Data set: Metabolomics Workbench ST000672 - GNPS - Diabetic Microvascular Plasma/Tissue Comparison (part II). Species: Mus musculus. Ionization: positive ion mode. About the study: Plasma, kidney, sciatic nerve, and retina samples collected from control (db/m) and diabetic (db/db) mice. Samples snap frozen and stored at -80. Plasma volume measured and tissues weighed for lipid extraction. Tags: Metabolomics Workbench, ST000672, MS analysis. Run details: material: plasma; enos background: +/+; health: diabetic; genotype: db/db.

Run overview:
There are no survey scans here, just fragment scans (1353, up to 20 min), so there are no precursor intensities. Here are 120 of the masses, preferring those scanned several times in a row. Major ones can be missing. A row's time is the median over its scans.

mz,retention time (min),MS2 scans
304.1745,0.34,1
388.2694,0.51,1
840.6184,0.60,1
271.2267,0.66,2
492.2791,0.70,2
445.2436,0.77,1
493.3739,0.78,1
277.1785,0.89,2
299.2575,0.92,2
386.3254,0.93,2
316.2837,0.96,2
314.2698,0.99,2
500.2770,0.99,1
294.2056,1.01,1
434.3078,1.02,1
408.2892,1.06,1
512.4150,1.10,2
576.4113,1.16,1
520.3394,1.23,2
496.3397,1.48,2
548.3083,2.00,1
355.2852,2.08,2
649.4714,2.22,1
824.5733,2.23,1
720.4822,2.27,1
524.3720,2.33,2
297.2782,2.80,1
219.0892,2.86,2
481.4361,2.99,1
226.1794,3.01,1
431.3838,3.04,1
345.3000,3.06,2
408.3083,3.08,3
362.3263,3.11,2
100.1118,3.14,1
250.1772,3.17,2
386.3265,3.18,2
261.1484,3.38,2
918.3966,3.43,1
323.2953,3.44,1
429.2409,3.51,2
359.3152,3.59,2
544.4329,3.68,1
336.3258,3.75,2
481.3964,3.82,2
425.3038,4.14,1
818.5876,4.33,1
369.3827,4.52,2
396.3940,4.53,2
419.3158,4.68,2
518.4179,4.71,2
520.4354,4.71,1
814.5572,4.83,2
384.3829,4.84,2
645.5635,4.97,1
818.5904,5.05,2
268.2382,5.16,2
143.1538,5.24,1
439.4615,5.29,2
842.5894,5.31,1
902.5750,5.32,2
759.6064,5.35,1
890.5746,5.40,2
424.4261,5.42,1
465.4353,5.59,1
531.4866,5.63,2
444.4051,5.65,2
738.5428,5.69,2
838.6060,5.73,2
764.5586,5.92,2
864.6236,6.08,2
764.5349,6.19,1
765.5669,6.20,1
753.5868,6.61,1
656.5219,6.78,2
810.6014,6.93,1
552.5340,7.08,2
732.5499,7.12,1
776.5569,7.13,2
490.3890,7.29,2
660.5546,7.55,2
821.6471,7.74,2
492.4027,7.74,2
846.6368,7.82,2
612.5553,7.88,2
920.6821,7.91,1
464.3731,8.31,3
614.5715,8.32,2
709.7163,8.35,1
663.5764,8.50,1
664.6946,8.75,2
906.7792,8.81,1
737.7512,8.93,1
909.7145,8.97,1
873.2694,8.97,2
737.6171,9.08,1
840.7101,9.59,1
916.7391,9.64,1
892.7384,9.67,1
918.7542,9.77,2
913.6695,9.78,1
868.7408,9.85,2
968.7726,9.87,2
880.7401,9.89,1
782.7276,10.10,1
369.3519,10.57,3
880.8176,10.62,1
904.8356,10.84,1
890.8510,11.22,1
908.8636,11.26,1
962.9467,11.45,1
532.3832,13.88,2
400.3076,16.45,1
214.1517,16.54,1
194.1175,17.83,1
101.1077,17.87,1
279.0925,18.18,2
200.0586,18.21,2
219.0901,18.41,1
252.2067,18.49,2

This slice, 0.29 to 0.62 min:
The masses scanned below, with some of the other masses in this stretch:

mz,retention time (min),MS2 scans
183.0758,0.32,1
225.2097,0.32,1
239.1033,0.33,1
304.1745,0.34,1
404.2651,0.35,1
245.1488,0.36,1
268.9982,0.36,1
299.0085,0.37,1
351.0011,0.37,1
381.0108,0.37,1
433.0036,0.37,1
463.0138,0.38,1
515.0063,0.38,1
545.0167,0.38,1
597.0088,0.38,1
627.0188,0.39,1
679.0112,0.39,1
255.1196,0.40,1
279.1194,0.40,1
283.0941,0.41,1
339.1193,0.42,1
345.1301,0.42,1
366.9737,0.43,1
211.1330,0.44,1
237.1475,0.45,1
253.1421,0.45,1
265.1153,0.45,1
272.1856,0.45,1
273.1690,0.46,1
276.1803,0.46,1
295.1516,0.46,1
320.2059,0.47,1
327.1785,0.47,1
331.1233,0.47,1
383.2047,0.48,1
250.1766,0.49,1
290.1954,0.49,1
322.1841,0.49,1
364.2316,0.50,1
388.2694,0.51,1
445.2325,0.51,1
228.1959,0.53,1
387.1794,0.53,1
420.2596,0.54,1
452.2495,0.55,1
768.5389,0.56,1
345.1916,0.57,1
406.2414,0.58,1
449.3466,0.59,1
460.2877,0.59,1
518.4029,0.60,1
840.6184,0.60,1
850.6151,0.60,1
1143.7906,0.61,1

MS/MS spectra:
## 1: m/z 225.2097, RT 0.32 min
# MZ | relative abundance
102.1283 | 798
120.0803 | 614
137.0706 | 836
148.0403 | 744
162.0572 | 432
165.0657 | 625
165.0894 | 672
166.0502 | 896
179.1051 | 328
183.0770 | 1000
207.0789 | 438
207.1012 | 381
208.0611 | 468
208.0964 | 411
Fragments with one fitting formula: 102.1283 C6H16N+. No formula scored well. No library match.

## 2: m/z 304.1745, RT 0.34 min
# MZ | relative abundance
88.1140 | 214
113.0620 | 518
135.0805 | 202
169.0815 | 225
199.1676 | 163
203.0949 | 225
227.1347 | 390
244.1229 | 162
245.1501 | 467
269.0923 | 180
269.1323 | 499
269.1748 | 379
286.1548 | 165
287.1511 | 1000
No formula scored well. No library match.

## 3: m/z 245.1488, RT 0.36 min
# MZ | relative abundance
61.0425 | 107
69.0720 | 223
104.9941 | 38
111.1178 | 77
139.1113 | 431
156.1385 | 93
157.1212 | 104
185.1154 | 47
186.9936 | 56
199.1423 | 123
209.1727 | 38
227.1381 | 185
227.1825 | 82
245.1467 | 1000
Mass differences fit H2O to 227.1381. Fragments with one fitting formula: 111.1178 C8H15+. No formula scored well. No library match.

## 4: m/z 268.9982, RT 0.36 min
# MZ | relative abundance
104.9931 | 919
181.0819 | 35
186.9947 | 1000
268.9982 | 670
Reads as salt cluster ion (C6H9O6Na4+).

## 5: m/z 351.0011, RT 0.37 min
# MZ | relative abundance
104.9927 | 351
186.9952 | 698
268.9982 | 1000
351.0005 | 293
Reads as salt cluster ion (C8H12O8Na5+).

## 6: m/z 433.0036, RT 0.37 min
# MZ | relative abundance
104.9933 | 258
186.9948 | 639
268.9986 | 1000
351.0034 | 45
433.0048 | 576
Reads as salt cluster ion (C10H15O10Na6+).

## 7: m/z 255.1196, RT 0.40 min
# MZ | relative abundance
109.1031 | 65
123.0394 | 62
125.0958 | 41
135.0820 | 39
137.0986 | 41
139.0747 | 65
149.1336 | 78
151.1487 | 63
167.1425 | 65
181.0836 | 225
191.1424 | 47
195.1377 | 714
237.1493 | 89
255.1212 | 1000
No formula scored well. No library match.

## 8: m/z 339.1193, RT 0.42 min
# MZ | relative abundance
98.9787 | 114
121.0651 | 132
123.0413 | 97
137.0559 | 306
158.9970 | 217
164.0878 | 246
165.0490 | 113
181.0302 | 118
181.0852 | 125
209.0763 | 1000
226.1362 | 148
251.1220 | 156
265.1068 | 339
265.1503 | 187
Ion formula probably C18H20NaO5+. This scan alone may not settle the call.

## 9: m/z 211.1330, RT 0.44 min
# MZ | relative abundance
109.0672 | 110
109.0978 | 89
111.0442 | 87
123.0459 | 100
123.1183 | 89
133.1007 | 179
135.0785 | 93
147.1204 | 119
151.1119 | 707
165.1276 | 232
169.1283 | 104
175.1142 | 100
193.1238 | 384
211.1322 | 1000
Composition C12H19O3+; not identified further. This scan alone may not settle the call.
Peak formulas, by exact mass: 211.1322: C12H19O3+ (precursor); 193.1238: C12H17O2+; 165.1276: C11H17O+; 151.1119: C10H15O+; 133.1007: C10H13+; 111.0442: C6H7O2+
Possible structures for C12H18O3 [M+H]+ (probability): 22% Jasmonic acid, CCC=CCC1C(=O)CCC1CC(=O)O; 4% COC(=O)C1C(C)=CC(=O)CC1C(C)C; 74% not listed

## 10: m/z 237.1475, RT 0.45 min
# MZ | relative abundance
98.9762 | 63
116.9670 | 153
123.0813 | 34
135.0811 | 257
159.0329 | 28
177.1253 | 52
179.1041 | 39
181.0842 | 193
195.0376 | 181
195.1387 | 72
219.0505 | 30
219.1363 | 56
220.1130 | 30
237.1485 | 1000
Ion formula probably C14H21O3+. This spectrum alone may not be enough to confirm it.

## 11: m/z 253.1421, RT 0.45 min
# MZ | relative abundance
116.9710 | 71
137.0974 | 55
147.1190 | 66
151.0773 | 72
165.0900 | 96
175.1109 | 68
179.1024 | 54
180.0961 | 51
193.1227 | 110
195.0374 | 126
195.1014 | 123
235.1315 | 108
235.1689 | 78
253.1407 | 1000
Mass differences fit H2O to 235.1315. No formula scored well. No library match.

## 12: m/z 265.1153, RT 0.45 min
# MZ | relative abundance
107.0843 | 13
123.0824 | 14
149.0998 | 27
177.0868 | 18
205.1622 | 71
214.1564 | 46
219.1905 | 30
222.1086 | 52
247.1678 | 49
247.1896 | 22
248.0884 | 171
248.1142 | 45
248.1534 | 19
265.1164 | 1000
Composition C11H18N2NaO4+; not identified further. This ion alone may not settle the call.

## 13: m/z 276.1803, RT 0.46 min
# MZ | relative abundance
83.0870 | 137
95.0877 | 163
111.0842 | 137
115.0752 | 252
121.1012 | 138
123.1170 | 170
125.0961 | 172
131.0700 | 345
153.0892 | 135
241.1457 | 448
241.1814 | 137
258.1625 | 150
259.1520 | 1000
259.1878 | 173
Ion formula probably C13H26NO5+.

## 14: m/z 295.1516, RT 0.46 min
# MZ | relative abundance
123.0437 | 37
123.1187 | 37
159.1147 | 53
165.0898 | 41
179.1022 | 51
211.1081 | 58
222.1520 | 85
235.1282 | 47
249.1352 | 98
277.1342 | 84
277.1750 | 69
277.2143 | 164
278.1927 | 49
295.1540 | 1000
Ion formula probably C14H24NaO5+. This ion alone may not settle the call.

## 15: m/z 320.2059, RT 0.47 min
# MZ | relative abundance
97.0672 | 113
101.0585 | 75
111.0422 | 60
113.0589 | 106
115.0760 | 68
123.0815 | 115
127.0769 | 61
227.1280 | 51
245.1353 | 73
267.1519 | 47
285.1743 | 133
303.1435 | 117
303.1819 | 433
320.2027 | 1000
Fragments with one fitting formula: 123.0815 C8H11O+, 115.0760 C6H11O2+. No formula scored well. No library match.

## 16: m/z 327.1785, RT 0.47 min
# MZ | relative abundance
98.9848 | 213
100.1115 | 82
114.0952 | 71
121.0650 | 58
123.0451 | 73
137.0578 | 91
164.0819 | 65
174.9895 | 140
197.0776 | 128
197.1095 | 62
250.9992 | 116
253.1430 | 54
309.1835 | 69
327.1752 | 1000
Fragments with one fitting formula: 123.0451 C7H7O2+, 100.1115 C6H14N+. No formula scored well. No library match.

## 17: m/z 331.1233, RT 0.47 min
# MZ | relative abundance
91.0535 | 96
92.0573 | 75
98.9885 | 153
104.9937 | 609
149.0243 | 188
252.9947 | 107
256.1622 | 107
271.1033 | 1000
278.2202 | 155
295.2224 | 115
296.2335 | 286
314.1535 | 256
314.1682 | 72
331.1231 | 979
Mass differences fit C2H4O2 to 271.1033. No formula scored well. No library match.

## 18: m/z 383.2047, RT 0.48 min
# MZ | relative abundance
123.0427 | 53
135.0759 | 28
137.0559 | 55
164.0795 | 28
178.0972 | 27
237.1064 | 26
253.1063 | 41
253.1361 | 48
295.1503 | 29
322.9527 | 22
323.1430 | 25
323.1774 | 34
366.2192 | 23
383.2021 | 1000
No formula scored well. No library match.

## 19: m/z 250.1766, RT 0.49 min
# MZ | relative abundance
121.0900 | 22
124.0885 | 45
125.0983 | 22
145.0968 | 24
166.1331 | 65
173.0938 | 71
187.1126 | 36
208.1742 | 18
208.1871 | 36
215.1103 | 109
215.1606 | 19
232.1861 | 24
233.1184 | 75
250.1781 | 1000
Composition C13H25NNaO2+; not identified further. This ion alone may not settle the call.

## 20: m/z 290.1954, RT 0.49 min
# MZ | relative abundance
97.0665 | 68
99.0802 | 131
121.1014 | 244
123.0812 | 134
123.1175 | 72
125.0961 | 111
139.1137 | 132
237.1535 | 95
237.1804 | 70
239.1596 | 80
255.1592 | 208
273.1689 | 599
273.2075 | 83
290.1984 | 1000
Ion formula probably C14H28NO5+.
Peak formulas, by exact mass: 290.1984: C14H28NO5+ (precursor); 273.1689: C14H25O5+; 255.1592: C14H23O4+; 125.0961: C8H13O+; 123.1175: C9H15+; 123.0812: C8H11O+; 121.1014: C9H13+; 99.0802: C6H11O+

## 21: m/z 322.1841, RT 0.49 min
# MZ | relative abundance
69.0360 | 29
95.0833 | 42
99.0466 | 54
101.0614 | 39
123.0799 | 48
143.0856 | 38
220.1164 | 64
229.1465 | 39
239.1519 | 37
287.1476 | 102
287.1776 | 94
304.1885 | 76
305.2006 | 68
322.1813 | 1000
Mass differences fit H2O + NH3 to 287.1476. Fragments with one fitting formula: 143.0856 C11H11+. No formula scored well. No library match.

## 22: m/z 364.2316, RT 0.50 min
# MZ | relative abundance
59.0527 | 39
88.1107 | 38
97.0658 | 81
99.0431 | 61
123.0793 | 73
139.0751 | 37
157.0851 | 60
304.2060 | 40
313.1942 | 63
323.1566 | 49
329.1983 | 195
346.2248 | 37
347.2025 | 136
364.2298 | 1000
Fragments with one fitting formula: 97.0658 C6H9O+. No formula scored well. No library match.

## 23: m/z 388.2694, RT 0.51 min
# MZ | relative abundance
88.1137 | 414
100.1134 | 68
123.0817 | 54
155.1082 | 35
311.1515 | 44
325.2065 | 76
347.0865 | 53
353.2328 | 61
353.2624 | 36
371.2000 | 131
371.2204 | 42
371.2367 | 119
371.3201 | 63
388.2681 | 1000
Mass differences fit H2O + NH3 to 353.2328. Fragments with one fitting formula: 123.0817 C8H11O+. No formula scored well. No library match.

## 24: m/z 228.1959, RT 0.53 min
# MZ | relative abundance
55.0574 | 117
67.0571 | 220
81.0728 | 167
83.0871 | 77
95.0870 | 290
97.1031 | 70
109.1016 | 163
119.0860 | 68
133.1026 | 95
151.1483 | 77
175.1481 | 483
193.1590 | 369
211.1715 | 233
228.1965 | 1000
Composition C13H26NO2+; not identified further.

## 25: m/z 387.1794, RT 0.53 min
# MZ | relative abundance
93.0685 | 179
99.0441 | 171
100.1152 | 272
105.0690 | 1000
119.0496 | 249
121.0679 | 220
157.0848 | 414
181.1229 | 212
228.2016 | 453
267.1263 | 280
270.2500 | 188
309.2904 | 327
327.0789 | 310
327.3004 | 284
No formula scored well. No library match.

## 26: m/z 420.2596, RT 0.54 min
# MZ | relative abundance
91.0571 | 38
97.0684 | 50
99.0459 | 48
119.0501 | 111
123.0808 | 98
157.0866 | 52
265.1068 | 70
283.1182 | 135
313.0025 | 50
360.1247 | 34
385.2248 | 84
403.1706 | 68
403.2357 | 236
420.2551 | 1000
Mass differences fit NH3 to 403.2357, H2O + NH3 to 385.2248. Fragments with one fitting formula: 157.0866 C8H13O3+. No formula scored well. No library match.

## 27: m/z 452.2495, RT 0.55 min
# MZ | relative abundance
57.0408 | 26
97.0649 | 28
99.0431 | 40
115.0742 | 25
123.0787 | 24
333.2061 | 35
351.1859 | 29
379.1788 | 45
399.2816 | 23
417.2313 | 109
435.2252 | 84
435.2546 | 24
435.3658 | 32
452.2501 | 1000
Mass differences fit NH3 to 435.2252. No formula scored well. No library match.

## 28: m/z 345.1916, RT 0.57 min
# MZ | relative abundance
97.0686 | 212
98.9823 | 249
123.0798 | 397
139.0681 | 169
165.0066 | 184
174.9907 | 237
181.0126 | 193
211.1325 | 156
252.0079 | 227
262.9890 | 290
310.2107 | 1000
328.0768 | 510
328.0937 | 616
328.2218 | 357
No formula scored well. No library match.

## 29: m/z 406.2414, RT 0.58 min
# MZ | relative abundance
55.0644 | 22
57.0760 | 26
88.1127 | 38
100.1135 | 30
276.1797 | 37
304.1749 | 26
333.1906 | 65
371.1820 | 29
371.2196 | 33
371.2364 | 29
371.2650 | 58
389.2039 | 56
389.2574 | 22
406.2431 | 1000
Fragments with one fitting formula: 88.1127 C5H14N+. No formula scored well. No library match.

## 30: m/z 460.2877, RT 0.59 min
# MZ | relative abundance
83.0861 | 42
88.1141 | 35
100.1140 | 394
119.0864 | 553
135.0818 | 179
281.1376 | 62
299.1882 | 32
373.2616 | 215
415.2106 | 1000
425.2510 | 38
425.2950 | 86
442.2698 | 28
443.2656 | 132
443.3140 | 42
Fragments with one fitting formula: 135.0818 C9H11O+, 119.0864 C9H11+. No formula scored well. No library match.

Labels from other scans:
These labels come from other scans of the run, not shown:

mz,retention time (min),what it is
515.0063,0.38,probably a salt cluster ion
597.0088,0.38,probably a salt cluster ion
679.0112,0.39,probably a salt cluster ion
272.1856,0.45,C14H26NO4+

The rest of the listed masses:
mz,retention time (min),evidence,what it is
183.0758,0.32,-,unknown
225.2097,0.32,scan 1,unknown
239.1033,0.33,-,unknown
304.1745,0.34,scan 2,unknown
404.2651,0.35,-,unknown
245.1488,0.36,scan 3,unknown
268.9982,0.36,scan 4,probably a salt cluster ion
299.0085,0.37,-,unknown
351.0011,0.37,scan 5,probably a salt cluster ion
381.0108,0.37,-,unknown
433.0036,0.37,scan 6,probably a salt cluster ion
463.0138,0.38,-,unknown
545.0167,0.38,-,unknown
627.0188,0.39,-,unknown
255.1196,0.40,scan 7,unknown
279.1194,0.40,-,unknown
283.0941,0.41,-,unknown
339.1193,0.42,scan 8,tentatively C18H20NaO5+
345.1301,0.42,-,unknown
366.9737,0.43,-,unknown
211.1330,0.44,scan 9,probably C12H19O3+
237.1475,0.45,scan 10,tentatively C14H21O3+
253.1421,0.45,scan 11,unknown
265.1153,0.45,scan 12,probably C11H18N2NaO4+
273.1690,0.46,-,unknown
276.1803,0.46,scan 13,tentatively C13H26NO5+
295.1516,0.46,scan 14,tentatively C14H24NaO5+
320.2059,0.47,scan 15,unknown
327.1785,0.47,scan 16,unknown
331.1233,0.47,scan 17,unknown
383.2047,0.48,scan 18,unknown
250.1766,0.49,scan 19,probably C13H25NNaO2+
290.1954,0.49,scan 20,tentatively C14H28NO5+
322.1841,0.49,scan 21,unknown
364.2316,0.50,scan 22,unknown
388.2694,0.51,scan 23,unknown
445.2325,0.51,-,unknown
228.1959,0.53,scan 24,probably C13H26NO2+
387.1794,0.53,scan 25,unknown
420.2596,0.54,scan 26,unknown
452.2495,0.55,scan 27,unknown
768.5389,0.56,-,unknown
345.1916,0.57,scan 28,unknown
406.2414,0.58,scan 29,unknown
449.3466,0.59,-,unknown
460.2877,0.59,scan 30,unknown
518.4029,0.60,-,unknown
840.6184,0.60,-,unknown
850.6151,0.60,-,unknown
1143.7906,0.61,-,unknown